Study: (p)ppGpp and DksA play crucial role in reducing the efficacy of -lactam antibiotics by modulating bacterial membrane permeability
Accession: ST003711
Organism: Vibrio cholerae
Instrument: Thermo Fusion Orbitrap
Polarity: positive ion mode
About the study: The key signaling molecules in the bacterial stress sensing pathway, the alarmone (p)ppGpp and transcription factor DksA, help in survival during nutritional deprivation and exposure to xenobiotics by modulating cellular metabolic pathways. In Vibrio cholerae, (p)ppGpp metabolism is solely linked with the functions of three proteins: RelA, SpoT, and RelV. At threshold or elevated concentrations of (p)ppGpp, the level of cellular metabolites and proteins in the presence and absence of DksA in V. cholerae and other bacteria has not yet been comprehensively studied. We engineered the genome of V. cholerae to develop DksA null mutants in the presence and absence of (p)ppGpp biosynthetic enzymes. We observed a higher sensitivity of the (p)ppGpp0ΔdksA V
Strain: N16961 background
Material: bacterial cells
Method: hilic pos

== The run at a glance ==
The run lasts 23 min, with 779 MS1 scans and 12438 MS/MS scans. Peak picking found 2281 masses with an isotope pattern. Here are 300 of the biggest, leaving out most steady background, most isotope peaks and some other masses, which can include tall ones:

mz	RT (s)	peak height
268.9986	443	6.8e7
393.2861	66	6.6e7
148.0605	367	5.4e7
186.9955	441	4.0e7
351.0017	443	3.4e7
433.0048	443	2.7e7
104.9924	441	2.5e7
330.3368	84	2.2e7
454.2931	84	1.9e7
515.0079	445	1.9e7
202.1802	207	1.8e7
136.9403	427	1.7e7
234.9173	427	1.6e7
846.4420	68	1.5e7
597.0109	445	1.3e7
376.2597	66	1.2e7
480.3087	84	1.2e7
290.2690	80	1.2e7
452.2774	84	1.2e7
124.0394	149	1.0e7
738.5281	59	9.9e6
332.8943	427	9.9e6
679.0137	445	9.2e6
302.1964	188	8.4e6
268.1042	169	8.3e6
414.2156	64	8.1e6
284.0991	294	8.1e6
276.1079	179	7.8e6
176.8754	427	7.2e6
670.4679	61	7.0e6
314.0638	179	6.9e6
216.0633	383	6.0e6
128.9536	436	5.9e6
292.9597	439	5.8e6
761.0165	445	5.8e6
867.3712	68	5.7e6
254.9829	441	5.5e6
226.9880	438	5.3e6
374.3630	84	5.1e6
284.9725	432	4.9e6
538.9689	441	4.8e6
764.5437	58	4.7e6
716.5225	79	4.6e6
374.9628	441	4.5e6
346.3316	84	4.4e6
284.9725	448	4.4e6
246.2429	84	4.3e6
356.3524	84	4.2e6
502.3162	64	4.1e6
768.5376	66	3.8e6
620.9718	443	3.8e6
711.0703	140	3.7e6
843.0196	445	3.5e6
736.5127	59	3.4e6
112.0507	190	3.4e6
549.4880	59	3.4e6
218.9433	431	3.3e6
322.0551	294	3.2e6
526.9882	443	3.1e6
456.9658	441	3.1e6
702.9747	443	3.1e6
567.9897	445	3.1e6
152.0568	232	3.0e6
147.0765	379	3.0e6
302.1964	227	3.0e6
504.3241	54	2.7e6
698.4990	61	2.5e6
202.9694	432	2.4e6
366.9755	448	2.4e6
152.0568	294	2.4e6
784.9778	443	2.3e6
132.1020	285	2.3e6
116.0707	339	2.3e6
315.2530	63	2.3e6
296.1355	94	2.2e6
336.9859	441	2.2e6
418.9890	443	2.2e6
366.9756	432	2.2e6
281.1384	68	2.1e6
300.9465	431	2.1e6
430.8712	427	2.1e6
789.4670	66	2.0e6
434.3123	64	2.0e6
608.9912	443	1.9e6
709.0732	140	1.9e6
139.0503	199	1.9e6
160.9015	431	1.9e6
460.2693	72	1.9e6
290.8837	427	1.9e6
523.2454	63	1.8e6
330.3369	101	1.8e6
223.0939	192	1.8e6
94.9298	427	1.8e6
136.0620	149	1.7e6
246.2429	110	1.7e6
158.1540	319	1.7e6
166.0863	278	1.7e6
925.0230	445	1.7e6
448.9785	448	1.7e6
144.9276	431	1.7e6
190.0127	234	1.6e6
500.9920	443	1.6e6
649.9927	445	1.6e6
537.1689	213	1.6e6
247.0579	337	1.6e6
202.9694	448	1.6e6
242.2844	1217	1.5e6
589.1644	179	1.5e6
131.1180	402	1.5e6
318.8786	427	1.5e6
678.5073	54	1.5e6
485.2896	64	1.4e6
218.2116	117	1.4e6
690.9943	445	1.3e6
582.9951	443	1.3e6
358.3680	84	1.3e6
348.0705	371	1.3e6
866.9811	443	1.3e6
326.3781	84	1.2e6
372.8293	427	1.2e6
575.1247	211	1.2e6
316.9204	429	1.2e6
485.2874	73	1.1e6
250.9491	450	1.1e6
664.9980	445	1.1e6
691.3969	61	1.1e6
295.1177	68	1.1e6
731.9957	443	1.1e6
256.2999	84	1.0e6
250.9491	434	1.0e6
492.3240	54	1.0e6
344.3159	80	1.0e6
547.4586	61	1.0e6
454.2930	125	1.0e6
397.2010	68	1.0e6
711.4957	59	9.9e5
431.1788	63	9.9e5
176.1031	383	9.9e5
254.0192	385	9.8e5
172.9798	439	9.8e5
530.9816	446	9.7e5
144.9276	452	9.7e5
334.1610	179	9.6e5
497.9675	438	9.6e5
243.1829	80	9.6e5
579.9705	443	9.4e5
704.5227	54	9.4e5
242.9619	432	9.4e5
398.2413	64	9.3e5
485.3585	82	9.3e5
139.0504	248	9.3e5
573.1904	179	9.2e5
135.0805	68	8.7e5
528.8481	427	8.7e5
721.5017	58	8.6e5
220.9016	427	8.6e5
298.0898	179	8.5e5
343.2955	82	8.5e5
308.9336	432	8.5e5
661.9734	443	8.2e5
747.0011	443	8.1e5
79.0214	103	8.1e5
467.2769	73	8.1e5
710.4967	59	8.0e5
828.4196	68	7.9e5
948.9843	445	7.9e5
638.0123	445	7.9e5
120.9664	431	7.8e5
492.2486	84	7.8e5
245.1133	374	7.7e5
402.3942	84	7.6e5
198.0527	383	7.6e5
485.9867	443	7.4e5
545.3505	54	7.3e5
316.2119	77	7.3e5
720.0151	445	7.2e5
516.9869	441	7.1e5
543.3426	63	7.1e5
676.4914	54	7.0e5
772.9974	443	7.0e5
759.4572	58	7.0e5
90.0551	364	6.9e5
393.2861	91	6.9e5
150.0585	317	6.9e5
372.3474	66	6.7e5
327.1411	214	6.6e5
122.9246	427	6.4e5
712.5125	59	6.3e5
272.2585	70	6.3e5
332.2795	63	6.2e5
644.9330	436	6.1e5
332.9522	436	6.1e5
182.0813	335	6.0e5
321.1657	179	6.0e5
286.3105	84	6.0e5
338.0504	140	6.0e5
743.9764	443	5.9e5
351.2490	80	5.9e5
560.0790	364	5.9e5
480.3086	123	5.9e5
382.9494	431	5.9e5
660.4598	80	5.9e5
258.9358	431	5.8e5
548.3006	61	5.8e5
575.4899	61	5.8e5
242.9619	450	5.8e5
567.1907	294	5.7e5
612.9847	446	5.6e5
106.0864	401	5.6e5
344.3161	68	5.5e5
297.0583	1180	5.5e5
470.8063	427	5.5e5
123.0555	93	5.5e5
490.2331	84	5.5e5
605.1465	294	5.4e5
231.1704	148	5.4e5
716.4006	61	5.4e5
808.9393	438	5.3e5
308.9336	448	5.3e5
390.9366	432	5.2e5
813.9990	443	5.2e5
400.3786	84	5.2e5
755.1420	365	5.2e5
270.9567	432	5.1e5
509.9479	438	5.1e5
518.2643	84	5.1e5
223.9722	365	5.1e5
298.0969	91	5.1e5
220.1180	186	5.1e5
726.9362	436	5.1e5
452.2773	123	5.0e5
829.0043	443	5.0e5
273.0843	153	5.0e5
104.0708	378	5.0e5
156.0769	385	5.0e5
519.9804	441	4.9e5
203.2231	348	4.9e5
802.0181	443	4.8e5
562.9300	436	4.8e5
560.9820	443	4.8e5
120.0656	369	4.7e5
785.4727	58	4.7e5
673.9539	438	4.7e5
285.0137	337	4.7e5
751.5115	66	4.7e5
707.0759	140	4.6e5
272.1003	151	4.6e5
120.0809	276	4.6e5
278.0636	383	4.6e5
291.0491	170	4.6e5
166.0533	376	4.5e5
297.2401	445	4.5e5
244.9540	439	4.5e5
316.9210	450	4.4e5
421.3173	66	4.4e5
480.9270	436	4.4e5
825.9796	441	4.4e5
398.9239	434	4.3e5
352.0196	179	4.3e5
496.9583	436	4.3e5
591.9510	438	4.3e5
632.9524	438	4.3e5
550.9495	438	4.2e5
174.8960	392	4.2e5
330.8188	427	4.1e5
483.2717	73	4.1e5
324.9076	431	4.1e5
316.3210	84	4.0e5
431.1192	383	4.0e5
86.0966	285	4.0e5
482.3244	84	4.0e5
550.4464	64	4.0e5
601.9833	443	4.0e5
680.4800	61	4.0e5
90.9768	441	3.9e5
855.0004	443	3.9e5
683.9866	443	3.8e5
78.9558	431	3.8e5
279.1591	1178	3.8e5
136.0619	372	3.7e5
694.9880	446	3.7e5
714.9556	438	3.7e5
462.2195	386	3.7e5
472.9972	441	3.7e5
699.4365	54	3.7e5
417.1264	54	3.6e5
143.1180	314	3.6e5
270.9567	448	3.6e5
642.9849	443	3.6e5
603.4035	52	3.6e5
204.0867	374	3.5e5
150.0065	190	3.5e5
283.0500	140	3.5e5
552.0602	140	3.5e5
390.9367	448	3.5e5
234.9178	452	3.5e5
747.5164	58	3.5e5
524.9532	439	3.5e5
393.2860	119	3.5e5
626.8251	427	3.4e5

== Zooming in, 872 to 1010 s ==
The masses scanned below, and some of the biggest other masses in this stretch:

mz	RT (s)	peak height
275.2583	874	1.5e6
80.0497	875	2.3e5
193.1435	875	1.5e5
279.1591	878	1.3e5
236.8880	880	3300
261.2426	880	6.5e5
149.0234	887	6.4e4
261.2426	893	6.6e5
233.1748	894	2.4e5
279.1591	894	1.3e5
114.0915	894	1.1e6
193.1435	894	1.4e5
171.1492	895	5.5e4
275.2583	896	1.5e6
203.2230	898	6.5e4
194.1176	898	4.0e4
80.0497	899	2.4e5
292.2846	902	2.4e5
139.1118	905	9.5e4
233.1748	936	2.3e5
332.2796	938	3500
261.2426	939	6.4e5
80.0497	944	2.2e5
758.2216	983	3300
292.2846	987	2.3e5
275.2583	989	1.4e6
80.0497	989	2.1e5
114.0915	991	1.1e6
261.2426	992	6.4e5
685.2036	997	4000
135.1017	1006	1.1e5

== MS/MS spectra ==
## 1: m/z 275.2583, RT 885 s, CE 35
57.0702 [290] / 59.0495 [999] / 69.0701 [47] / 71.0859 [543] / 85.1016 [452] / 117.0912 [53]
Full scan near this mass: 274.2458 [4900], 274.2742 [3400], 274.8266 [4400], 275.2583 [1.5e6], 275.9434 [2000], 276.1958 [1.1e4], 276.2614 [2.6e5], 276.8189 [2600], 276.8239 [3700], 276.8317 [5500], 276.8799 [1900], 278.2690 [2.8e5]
Ion C16H35O3+, likely [M+H]+ of C16H34O3; structure open.
Peak formulas, by exact mass: m/z 117.0912 C6H13O2+ | m/z 85.1016 C6H13+ | m/z 71.0859 C5H11+ | m/z 69.0701 C5H9+ | m/z 59.0495 C3H7O+ | m/z 57.0702 C4H9+
Ranked candidates for C16H34O3 [M+H]+: 1-(1-decoxypropan-2-yloxy)propan-2-ol, CCCCCCCCCCOCC(C)OCC(C)O, p=0.11 | CC(C)CCCC(C)CCOCC(C)OCC(C)O (in silico), p=0.08 | something else, p=0.81

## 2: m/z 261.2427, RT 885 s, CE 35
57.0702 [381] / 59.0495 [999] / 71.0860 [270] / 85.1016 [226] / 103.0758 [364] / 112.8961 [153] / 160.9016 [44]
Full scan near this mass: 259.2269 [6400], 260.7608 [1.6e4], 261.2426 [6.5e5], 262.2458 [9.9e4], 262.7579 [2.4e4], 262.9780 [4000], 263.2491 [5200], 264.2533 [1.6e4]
Ion C15H33O3+, likely [M+H]+ of C15H32O3; structure open. Likely class: Organooxygen compounds.
Peak formulas, by exact mass: m/z 103.0758 C5H11O2+ | m/z 85.1016 C6H13+ | m/z 71.0860 C5H11+ | m/z 59.0495 C3H7O+ | m/z 57.0702 C4H9+
Ranked candidates for C15H32O3 [M+H]+: 1-[2-(2-methoxyethoxy)ethoxy]decane, CCCCCCCCCCOCCOCCOC, p=0.45 | something else, p=0.55

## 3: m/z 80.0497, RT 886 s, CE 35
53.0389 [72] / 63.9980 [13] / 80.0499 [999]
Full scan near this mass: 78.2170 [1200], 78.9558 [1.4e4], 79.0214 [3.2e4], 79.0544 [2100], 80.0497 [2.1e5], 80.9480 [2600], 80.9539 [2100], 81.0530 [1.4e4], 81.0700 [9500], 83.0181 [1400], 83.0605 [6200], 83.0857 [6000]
The ion is C5H6N+. May be an in-source fragment.
Peak formulas, by exact mass: m/z 80.0499 C5H6N+ precursor | m/z 53.0389 C4H5+

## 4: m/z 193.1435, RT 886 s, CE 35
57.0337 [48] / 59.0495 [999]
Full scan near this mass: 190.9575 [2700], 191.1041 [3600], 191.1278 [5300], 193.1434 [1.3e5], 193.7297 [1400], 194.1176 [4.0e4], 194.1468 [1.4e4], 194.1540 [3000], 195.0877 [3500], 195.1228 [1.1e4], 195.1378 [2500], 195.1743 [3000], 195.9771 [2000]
The ion is C9H21O4+.
Peak formulas, by exact mass: m/z 59.0495 C3H7O+ | m/z 57.0337 C3H5O+
Ranked candidates for C9H20O4 [M+H]+: 2-[2-(2-hydroxypropoxy)propoxy]propan-1-ol, CC(O)COC(C)COC(C)CO, p=0.26 | 3-[3-(3-hydroxypropoxy)propoxy]propan-1-ol, OCCCOCCCOCCCO, p=0.12 | CC(CO)OCCCOCCCO (in silico), p=0.04 | something else, p=0.58

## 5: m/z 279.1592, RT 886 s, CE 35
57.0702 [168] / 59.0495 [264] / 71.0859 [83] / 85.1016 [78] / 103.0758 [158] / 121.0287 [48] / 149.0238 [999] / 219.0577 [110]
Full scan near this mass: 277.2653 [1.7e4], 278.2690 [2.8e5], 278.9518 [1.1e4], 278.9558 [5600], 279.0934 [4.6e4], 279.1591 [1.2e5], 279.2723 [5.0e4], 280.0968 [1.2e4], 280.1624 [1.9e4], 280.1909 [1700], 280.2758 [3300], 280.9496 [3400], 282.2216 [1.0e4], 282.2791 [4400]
The ion is C16H23O4+.
Peak formulas, by exact mass: m/z 149.0238 C8H5O3+ | m/z 121.0287 C7H5O2+ | m/z 103.0758 C5H11O2+ | m/z 85.1016 C6H13+ | m/z 71.0859 C5H11+ | m/z 59.0495 C3H7O+ | m/z 57.0702 C4H9+
Ranked candidates for C16H22O4 [M+H]+: Dibutyl phthalate, CCCCOC(=O)c1ccccc1C(=O)OCCCC, p=0.22 | Octyl hydrogen phthalate, CCCCCCCCOC(=O)c1ccccc1C(=O)O, p=0.07 | Diisobutyl phthalate, CC(C)COC(=O)c1ccccc1C(=O)OCC(C)C, p=0.06 | something else, p=0.65

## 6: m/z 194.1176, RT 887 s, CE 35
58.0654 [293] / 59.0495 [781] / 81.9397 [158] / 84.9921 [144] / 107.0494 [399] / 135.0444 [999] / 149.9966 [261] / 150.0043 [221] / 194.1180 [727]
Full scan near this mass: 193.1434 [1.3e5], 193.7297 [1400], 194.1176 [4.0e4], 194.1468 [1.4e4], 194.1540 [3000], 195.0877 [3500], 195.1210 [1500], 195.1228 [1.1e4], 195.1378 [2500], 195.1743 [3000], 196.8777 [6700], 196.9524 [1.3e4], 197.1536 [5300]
The ion is C11H16NO2+.
Peak formulas, by exact mass: m/z 194.1180 C11H16NO2+ precursor | m/z 135.0444 C8H7O2+ | m/z 107.0494 C7H7O+ | m/z 59.0495 C3H7O+ | m/z 58.0654 C3H8N+
Ranked candidates for C11H16NO2 [M]+: (4-carboxyphenyl)methyl-trimethylazanium, C[N+](C)(C)Cc1ccc(C(=O)O)cc1, p=0.33 | something else, p=0.67

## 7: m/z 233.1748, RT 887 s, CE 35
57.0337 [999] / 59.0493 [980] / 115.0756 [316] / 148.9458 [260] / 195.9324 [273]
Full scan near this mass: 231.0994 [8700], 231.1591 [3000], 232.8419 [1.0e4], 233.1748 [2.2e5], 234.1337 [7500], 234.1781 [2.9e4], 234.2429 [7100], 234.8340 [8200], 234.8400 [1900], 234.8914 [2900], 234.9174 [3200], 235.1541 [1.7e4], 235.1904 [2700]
The ion is C12H25O4+.
Peak formulas, by exact mass: m/z 115.0756 C6H11O2+ | m/z 59.0493 C3H7O+ | m/z 57.0337 C3H5O+
Ranked candidates for C12H24O4 [M+H]+: 1-(1-propan-2-yloxypropan-2-yloxy)propan-2-yl propanoate, CCC(=O)OC(C)COC(C)COC(C)C, p=0.08 | 1-(1-propoxypropan-2-yloxy)propan-2-yl propanoate, CCCOCC(C)OCC(C)OC(=O)CC (in silico), p=0.07 | CCC(=O)OCCCOCCCOC(C)C (in silico), p=0.03 | something else, p=0.82

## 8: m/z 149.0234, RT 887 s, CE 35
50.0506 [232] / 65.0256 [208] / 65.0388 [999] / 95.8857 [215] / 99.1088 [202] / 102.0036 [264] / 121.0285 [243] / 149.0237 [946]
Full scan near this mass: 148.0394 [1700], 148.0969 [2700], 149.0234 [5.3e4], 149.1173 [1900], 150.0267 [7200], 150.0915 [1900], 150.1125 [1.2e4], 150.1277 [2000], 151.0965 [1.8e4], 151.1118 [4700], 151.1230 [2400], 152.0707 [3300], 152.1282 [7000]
The ion is C8H5O3+.
Peak formulas, by exact mass: m/z 149.0237 C8H5O3+ precursor | m/z 121.0285 C7H5O2+ | m/z 65.0388 C5H5+

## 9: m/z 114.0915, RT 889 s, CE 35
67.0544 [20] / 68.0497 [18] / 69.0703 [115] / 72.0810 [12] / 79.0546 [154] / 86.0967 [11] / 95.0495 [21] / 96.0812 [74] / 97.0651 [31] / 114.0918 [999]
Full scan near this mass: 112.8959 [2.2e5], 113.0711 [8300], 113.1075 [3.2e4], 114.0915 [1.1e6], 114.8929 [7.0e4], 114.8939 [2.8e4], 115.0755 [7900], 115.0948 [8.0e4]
The ion is C6H12NO+.
Peak formulas, by exact mass: m/z 114.0918 C6H12NO+ precursor | m/z 97.0651 C6H9O+ | m/z 96.0812 C6H10N+ | m/z 86.0967 C5H12N+ | m/z 79.0546 C6H7+ | m/z 72.0810 C4H10N+ | m/z 69.0703 C5H9+ | m/z 68.0497 C4H6N+ | m/z 67.0544 C5H7+

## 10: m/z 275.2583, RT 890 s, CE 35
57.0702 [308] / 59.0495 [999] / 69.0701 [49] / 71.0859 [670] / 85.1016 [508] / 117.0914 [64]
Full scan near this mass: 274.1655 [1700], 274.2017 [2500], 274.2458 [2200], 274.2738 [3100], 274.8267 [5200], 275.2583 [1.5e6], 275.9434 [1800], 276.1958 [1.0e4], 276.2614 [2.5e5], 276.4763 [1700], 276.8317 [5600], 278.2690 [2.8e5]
Ion C16H35O3+, likely [M+H]+ of C16H34O3; structure open.
Peak formulas, by exact mass: m/z 117.0914 C6H13O2+ | m/z 85.1016 C6H13+ | m/z 71.0859 C5H11+ | m/z 69.0701 C5H9+ | m/z 59.0495 C3H7O+ | m/z 57.0702 C4H9+
Ranked candidates for C16H34O3 [M+H]+: 1-(1-decoxypropan-2-yloxy)propan-2-ol, CCCCCCCCCCOCC(C)OCC(C)O, p=0.11 | CC(C)CCCC(C)CCOCC(C)OCC(C)O (in silico), p=0.08 | something else, p=0.81

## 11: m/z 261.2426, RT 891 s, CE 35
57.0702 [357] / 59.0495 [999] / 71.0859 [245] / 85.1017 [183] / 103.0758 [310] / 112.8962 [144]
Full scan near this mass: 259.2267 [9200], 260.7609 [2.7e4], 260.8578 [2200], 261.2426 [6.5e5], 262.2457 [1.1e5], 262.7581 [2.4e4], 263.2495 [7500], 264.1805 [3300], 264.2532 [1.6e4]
Ion C15H33O3+, likely [M+H]+ of C15H32O3; structure open.
Peak formulas, by exact mass: m/z 103.0758 C5H11O2+ | m/z 85.1017 C6H13+ | m/z 71.0859 C5H11+ | m/z 59.0495 C3H7O+ | m/z 57.0702 C4H9+
Ranked candidates for C15H32O3 [M+H]+: 1-[2-(2-methoxyethoxy)ethoxy]decane, CCCCCCCCCCOCCOCCOC, p=0.45 | something else, p=0.55

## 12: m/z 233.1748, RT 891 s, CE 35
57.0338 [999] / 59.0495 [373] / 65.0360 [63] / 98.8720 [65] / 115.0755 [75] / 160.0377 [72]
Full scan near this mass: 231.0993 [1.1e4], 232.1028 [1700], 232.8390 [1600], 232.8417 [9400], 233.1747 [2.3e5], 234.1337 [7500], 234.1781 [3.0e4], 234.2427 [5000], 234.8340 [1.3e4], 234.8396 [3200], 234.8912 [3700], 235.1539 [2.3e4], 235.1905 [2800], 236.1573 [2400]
The ion is C12H25O4+.
Peak formulas, by exact mass: m/z 115.0755 C6H11O2+ | m/z 59.0495 C3H7O+ | m/z 57.0338 C3H5O+
Ranked candidates: C=CCOCC(C)OCC(C)OCC(C)O as [M+H]+, p=0.05 | Tetrapropylene glycol, CC(O)COC(C)COC(C)COC(C)CO as [M+H-H2O]+, p=0.05 | something else, p=0.90

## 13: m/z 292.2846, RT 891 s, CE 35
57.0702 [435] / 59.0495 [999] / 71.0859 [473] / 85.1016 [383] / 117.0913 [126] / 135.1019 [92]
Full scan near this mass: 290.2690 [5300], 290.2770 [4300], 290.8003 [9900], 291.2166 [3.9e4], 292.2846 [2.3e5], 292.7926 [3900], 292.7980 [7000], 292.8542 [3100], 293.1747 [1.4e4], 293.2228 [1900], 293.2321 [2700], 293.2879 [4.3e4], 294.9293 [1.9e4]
Ion C16H38NO3+, likely [M+NH4]+ of C16H34O3; structure open.
Peak formulas, by exact mass: m/z 135.1019 C6H15O3+ | m/z 117.0913 C6H13O2+ | m/z 85.1016 C6H13+ | m/z 71.0859 C5H11+ | m/z 59.0495 C3H7O+ | m/z 57.0702 C4H9+

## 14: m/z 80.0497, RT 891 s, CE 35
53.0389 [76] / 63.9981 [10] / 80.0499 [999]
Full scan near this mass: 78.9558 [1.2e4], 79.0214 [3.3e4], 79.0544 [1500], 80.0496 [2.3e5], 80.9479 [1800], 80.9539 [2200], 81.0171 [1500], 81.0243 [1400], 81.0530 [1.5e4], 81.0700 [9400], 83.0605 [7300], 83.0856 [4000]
The ion is C5H6N+. May be an in-source fragment.
Peak formulas, by exact mass: m/z 80.0499 C5H6N+ precursor | m/z 53.0389 C4H5+

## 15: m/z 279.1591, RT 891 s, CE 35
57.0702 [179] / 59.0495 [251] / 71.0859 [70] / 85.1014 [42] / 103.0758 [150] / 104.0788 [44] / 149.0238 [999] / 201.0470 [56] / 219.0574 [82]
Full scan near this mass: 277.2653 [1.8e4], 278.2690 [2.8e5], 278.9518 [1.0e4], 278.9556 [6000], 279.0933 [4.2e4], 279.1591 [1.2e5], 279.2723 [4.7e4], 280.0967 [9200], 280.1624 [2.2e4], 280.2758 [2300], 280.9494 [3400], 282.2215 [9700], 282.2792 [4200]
Ion C16H23O4+; neutral C16H22O4, RDBE 6; structure open.
Peak formulas, by exact mass: m/z 149.0238 C8H5O3+ | m/z 103.0758 C5H11O2+ | m/z 85.1014 C6H13+ | m/z 71.0859 C5H11+ | m/z 59.0495 C3H7O+ | m/z 57.0702 C4H9+

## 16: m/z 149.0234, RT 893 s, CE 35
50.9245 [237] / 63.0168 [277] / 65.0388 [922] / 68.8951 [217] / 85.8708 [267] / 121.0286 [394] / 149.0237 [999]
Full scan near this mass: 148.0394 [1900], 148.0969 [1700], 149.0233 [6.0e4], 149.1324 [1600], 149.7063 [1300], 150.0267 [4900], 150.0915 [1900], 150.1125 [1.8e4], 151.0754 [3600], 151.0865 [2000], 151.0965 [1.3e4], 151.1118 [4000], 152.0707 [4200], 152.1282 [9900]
The ion is C8H5O3+. May be an in-source fragment.
Peak formulas, by exact mass: m/z 149.0237 C8H5O3+ precursor | m/z 121.0286 C7H5O2+ | m/z 65.0388 C5H5+

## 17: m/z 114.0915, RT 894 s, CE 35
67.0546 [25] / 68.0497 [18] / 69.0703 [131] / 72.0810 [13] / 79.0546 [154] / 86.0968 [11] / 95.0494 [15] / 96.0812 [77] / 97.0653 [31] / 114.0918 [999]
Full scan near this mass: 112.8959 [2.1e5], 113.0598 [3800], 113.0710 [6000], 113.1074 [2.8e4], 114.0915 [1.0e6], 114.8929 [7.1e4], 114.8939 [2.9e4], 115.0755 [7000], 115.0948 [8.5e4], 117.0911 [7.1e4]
The ion is C6H12NO+.
Peak formulas, by exact mass: m/z 114.0918 C6H12NO+ precursor | m/z 97.0653 C6H9O+ | m/z 96.0812 C6H10N+ | m/z 86.0968 C5H12N+ | m/z 79.0546 C6H7+ | m/z 72.0810 C4H10N+ | m/z 69.0703 C5H9+ | m/z 68.0497 C4H6N+ | m/z 67.0546 C5H7+

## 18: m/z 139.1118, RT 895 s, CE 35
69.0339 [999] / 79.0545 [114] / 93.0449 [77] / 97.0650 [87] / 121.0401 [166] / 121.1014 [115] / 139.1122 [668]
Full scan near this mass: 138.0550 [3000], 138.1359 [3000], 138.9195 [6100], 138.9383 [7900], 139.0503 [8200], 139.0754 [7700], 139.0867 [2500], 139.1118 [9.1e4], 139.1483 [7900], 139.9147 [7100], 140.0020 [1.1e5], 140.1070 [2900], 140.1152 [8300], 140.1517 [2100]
The ion is C9H15O+.
Peak formulas, by exact mass: m/z 139.1122 C9H15O+ precursor | m/z 121.1014 C9H13+ | m/z 97.0650 C6H9O+ | m/z 79.0545 C6H7+ | m/z 69.0339 C4H5O+

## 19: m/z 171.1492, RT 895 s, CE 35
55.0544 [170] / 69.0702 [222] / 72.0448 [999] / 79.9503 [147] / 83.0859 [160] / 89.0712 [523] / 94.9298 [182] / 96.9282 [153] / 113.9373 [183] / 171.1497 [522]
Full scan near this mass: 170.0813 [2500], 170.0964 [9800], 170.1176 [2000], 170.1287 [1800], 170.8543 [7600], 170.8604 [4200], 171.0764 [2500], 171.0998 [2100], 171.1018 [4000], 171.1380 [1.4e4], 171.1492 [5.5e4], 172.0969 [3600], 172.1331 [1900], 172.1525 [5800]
Ion C9H19N2O+, likely [M+H]+ of C9H18N2O; structure open.
Peak formulas, by exact mass: m/z 171.1497 C9H19N2O+ precursor | m/z 89.0712 C3H9N2O+ | m/z 83.0859 C6H11+ | m/z 72.0448 C3H6NO+ | m/z 69.0702 C5H9+ | m/z 55.0544 C4H7+
Ranked candidates for C9H18N2O [M+H]+: 3-Cyclohexyl-1,1-dimethylurea, CN(C)C(=O)NC1CCCCC1, p=0.38 | something else, p=0.62

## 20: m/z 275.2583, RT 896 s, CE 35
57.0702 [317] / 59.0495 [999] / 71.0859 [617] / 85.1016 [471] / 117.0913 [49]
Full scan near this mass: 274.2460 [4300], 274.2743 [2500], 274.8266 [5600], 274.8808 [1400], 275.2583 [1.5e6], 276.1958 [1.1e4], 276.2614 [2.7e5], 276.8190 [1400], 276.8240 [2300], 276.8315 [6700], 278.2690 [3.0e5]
Ion C16H35O3+, likely [M+H]+ of C16H34O3; structure open.
Peak formulas, by exact mass: m/z 117.0913 C6H13O2+ | m/z 85.1016 C6H13+ | m/z 71.0859 C5H11+ | m/z 59.0495 C3H7O+ | m/z 57.0702 C4H9+
Ranked candidates for C16H34O3 [M+H]+: 1-(1-decoxypropan-2-yloxy)propan-2-ol, CCCCCCCCCCOCC(C)OCC(C)O, p=0.11 | CC(C)CCCC(C)CCOCC(C)OCC(C)O (in silico), p=0.08 | something else, p=0.81

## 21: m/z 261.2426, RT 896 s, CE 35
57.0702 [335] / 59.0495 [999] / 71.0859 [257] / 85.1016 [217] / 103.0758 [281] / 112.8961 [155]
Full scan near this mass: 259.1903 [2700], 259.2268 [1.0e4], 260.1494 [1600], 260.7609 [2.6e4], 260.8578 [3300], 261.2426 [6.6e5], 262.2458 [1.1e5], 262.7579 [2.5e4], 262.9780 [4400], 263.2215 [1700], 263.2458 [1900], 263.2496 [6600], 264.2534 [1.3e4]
Ion C15H33O3+, likely [M+H]+ of C15H32O3; structure open. Likely class: Organooxygen compounds.
Peak formulas, by exact mass: m/z 103.0758 C5H11O2+ | m/z 85.1016 C6H13+ | m/z 71.0859 C5H11+ | m/z 59.0495 C3H7O+ | m/z 57.0702 C4H9+
Ranked candidates for C15H32O3 [M+H]+: 1-[2-(2-methoxyethoxy)ethoxy]decane, CCCCCCCCCCOCCOCCOC, p=0.45 | something else, p=0.55

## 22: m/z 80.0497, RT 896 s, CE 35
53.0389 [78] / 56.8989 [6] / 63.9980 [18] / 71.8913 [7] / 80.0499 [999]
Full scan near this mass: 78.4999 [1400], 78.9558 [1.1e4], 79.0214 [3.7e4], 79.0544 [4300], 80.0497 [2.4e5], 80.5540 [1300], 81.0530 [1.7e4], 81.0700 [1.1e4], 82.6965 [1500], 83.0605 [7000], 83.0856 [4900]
The ion is C5H6N+. May be an in-source fragment.
Peak formulas, by exact mass: m/z 80.0499 C5H6N+ precursor | m/z 53.0389 C4H5+

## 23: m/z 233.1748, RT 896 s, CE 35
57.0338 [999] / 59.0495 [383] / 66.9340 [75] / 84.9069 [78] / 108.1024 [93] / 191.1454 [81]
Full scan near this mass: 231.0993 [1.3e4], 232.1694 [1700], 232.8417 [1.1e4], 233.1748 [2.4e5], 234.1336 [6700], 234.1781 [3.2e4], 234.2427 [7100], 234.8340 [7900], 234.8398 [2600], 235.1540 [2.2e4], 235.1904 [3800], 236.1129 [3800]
The ion is C12H25O4+.
Peak formulas, by exact mass: m/z 59.0495 C3H7O+ | m/z 57.0338 C3H5O+
Ranked candidates: 3-[3-(3-prop-2-enoxypropoxy)propoxy]propan-1-ol, C=CCOCCCOCCCOCCCO as [M+H]+, p=0.05 | Tetrapropylene glycol, CC(O)COC(C)COC(C)COC(C)CO as [M+H-H2O]+, p=0.05 | CC=COC(C)COCC(C)OCC(C)O as [M+H]+ (in silico), p=0.04 | something else, p=0.86

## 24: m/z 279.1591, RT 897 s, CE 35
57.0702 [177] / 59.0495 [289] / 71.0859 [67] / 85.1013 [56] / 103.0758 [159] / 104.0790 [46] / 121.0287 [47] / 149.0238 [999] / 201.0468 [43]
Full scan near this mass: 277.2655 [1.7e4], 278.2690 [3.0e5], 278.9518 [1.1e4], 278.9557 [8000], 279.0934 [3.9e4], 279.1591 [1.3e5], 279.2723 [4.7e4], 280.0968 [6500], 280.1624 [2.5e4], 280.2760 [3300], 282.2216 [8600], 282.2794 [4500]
Best formula C16H22O4 as [M+H]+; not identified further.
Peak formulas, by exact mass: m/z 149.0238 C8H5O3+ | m/z 121.0287 C7H5O2+ | m/z 103.0758 C5H11O2+ | m/z 85.1013 C6H13+ | m/z 71.0859 C5H11+ | m/z 59.0495 C3H7O+ | m/z 57.0702 C4H9+

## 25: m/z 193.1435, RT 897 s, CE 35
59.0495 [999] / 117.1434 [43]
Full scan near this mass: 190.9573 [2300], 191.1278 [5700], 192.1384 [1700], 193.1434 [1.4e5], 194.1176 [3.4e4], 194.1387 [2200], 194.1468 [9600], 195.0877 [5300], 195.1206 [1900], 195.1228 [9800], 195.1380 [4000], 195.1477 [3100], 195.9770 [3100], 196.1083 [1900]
The ion is C9H21O4+.
Peak formulas, by exact mass: m/z 59.0495 C3H7O+

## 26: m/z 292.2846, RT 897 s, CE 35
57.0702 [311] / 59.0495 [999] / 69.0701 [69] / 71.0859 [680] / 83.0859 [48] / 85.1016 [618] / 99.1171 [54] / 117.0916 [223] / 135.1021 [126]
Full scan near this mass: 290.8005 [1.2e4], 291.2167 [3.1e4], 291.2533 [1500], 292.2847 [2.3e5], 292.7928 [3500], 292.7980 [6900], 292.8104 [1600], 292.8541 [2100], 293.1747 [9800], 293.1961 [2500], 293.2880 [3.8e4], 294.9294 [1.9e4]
Ion C16H38NO3+, likely [M+NH4]+ of C16H34O3; structure open.
Peak formulas, by exact mass: m/z 135.1021 C6H15O3+ | m/z 117.0916 C6H13O2+ | m/z 99.1171 C7H15+ | m/z 85.1016 C6H13+ | m/z 83.0859 C6H11+ | m/z 71.0859 C5H11+ | m/z 69.0701 C5H9+ | m/z 59.0495 C3H7O+ | m/z 57.0702 C4H9+

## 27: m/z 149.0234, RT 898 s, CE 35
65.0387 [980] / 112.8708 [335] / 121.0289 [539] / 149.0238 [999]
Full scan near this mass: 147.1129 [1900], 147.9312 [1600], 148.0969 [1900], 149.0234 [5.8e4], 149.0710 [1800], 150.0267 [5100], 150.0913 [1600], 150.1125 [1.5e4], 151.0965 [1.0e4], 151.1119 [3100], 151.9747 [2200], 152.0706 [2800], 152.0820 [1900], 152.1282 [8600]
The ion is C8H5O3+. May be an in-source fragment.
Peak formulas, by exact mass: m/z 149.0238 C8H5O3+ precursor | m/z 121.0289 C7H5O2+ | m/z 65.0387 C5H5+

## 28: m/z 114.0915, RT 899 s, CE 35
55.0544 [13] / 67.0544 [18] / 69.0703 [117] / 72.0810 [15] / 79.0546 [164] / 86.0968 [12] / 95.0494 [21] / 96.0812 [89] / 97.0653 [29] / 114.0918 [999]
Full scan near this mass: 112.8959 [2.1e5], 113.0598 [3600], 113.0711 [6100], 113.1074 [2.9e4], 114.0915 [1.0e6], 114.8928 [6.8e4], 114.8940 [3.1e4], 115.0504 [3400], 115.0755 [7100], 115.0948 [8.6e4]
The ion is C6H12NO+.
Peak formulas, by exact mass: m/z 114.0918 C6H12NO+ precursor | m/z 97.0653 C6H9O+ | m/z 96.0812 C6H10N+ | m/z 86.0968 C5H12N+ | m/z 79.0546 C6H7+ | m/z 72.0810 C4H10N+ | m/z 69.0703 C5H9+ | m/z 67.0544 C5H7+ | m/z 55.0544 C4H7+

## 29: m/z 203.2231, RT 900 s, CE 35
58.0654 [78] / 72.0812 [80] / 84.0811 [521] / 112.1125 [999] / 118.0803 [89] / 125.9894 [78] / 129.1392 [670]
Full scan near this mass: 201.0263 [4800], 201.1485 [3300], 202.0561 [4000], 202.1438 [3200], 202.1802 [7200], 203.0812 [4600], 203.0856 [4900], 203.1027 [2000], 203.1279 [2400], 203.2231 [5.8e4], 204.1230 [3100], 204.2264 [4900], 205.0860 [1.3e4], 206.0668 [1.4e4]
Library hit: Spermine; C10H26N4; [M+H]+; NCCCNCCCCNCCCN.
Peak formulas, by exact mass: m/z 129.1392 C7H17N2+ | m/z 84.0811 C5H10N+ | m/z 72.0812 C4H10N+ | m/z 58.0654 C3H8N+

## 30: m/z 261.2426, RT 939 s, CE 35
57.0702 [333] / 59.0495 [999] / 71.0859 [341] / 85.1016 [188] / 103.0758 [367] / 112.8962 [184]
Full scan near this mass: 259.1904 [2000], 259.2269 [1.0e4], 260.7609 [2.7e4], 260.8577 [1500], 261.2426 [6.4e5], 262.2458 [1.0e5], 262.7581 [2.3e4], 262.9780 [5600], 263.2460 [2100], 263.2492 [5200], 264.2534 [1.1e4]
Ion C15H33O3+, likely [M+H]+ of C15H32O3; structure open.
Peak formulas, by exact mass: m/z 103.0758 C5H11O2+ | m/z 85.1016 C6H13+ | m/z 71.0859 C5H11+ | m/z 59.0495 C3H7O+ | m/z 57.0702 C4H9+
Ranked candidates for C15H32O3 [M+H]+: 1-[2-(2-methoxyethoxy)ethoxy]decane, CCCCCCCCCCOCCOCCOC, p=0.45 | something else, p=0.55

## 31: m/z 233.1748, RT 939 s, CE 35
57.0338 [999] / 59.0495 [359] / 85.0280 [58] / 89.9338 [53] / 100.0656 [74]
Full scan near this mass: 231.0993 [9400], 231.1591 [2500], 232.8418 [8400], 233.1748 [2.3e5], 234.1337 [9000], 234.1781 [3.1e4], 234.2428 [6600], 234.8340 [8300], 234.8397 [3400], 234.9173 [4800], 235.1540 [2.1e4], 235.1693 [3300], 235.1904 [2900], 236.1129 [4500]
The ion is C12H25O4+.
Peak formulas, by exact mass: m/z 85.0280 C4H5O2+ | m/z 59.0495 C3H7O+ | m/z 57.0338 C3H5O+
Ranked candidates: CC=COC(C)COCC(C)OCC(C)O as [M+H]+ (in silico), p=0.07 | Tetrapropylene glycol, CC(O)COC(C)COC(C)COC(C)CO as [M+H-H2O]+, p=0.05 | 3-[3-(3-prop-2-enoxypropoxy)propoxy]propan-1-ol, C=CCOCCCOCCCOCCCO as [M+H]+, p=0.05 | CCCCOC(OCCCC)C(C)C(=O)O as [M+H]+ (in silico), p=0.03 | something else, p=0.80

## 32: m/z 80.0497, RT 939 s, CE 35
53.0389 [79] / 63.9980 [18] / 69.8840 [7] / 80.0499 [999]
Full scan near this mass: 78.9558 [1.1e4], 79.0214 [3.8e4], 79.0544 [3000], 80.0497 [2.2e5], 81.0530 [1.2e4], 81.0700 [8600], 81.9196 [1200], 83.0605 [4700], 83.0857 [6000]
The ion is C5H6N+. May be an in-source fragment.
Peak formulas, by exact mass: m/z 80.0499 C5H6N+ precursor | m/z 53.0389 C4H5+

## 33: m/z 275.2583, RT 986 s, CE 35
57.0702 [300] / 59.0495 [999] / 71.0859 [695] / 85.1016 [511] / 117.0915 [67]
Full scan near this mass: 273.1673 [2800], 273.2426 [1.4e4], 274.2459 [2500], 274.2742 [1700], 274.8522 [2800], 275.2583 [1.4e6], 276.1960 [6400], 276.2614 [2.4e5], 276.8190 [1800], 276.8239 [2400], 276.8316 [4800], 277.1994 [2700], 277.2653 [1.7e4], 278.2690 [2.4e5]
Ion C16H35O3+, likely [M+H]+ of C16H34O3; structure open.
Peak formulas, by exact mass: m/z 117.0915 C6H13O2+ | m/z 85.1016 C6H13+ | m/z 71.0859 C5H11+ | m/z 59.0495 C3H7O+ | m/z 57.0702 C4H9+
Ranked candidates for C16H34O3 [M+H]+: 1-(1-decoxypropan-2-yloxy)propan-2-ol, CCCCCCCCCCOCC(C)OCC(C)O, p=0.11 | CC(C)CCCC(C)CCOCC(C)OCC(C)O (in silico), p=0.08 | something else, p=0.81

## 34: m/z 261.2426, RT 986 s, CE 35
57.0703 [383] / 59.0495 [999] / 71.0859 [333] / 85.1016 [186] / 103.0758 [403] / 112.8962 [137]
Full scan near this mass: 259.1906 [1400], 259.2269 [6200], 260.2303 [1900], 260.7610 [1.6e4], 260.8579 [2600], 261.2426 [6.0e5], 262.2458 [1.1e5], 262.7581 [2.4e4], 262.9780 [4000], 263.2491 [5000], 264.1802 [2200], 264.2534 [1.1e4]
Ion C15H33O3+, likely [M+H]+ of C15H32O3; structure open.
Peak formulas, by exact mass: m/z 103.0758 C5H11O2+ | m/z 85.1016 C6H13+ | m/z 71.0859 C5H11+ | m/z 59.0495 C3H7O+ | m/z 57.0703 C4H9+
Ranked candidates for C15H32O3 [M+H]+: 1-[2-(2-methoxyethoxy)ethoxy]decane, CCCCCCCCCCOCCOCCOC, p=0.45 | something else, p=0.55

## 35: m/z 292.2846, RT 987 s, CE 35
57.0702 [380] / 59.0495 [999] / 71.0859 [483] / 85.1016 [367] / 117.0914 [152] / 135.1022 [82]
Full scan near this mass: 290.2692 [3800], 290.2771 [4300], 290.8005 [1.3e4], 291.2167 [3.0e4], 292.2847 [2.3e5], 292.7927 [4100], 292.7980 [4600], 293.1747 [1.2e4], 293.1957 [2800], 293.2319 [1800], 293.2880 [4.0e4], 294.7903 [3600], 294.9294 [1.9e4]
Ion C16H38NO3+, likely [M+NH4]+ of C16H34O3; structure open.
Peak formulas, by exact mass: m/z 135.1022 C6H15O3+ | m/z 117.0914 C6H13O2+ | m/z 85.1016 C6H13+ | m/z 71.0859 C5H11+ | m/z 59.0495 C3H7O+ | m/z 57.0702 C4H9+

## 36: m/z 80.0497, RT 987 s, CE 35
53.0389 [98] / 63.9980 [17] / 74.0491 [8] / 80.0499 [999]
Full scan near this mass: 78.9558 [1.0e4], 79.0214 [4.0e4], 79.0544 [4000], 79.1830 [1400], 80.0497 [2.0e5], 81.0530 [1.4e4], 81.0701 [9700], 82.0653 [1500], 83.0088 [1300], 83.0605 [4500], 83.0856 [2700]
The ion is C5H6N+. May be an in-source fragment.
Peak formulas, by exact mass: m/z 80.0499 C5H6N+ precursor | m/z 53.0389 C4H5+

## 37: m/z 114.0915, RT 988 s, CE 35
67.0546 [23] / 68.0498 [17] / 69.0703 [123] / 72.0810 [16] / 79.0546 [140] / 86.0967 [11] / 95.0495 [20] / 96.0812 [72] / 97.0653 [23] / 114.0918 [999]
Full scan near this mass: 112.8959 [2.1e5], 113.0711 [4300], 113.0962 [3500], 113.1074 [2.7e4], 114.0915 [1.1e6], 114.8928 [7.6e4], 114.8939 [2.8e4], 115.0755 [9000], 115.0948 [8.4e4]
The ion is C6H12NO+.
Peak formulas, by exact mass: m/z 114.0918 C6H12NO+ precursor | m/z 97.0653 C6H9O+ | m/z 96.0812 C6H10N+ | m/z 86.0967 C5H12N+ | m/z 79.0546 C6H7+ | m/z 72.0810 C4H10N+ | m/z 69.0703 C5H9+ | m/z 68.0498 C4H6N+ | m/z 67.0546 C5H7+

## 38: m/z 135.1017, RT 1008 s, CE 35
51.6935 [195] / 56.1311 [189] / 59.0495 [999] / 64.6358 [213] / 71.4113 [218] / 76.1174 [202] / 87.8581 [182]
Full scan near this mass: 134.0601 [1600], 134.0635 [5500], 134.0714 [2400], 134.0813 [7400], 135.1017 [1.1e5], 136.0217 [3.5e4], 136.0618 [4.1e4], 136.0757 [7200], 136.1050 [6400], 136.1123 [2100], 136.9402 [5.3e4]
The ion is C6H15O3+. A better scan would help confirm this. Some main peaks are unassigned, so the spectrum may be mixed.

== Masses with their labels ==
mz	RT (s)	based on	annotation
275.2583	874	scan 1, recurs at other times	probably C16H34O3 [M+H]+ (perhaps background, or a peak's tail)
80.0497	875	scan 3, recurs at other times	C5H6N+ (perhaps background, or a peak's tail)
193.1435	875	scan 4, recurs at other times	C9H21O4+ (perhaps background, or a peak's tail)
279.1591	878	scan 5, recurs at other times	C16H23O4+ (perhaps background, or a peak's tail)
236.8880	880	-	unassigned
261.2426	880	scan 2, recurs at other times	probably C15H32O3 [M+H]+ (perhaps background, or a peak's tail)
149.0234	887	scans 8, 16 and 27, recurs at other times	C8H5O3+ (perhaps background, or a peak's tail)
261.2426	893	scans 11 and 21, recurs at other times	probably C15H32O3 [M+H]+ (perhaps background, or a peak's tail)
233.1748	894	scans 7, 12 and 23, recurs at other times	C12H25O4+ (perhaps background, or a peak's tail)
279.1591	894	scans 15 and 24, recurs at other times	probably C16H22O4 [M+H]+ (perhaps background, or a peak's tail)
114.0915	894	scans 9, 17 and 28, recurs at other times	C6H12NO+ (perhaps background, or a peak's tail)
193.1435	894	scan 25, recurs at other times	C9H21O4+ (perhaps background, or a peak's tail)
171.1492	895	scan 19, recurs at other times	probably C9H18N2O [M+H]+ (perhaps background, or a peak's tail)
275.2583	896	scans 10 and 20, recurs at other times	probably C16H34O3 [M+H]+ (perhaps background, or a peak's tail)
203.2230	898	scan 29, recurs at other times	putatively Spermine, C10H26N4 [M+H]+ (perhaps background, or a peak's tail)
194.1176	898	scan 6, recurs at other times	C11H16NO2+ (perhaps background, or a peak's tail)
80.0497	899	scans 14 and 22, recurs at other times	C5H6N+ (perhaps background, or a peak's tail)
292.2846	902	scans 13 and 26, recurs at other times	probably C16H34O3 [M+NH4]+ (perhaps background, or a peak's tail)
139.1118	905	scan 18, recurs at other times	C9H15O+ (perhaps background, or a peak's tail)
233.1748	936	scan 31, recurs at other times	C12H25O4+ (perhaps background, or a peak's tail)
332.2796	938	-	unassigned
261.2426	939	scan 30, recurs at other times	probably C15H32O3 [M+H]+ (perhaps background, or a peak's tail)
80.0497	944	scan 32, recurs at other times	C5H6N+ (perhaps background, or a peak's tail)
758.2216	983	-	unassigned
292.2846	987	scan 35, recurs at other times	probably C16H34O3 [M+NH4]+ (perhaps background, or a peak's tail)
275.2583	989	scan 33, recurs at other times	probably C16H34O3 [M+H]+ (perhaps background, or a peak's tail)
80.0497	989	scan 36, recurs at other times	C5H6N+ (perhaps background, or a peak's tail)
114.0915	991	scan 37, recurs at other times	C6H12NO+ (perhaps background, or a peak's tail)
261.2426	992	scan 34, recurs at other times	probably C15H32O3 [M+H]+ (perhaps background, or a peak's tail)
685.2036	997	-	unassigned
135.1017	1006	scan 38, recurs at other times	probably C6H15O3+ (the spectrum may be mixed) (perhaps background, or a peak's tail)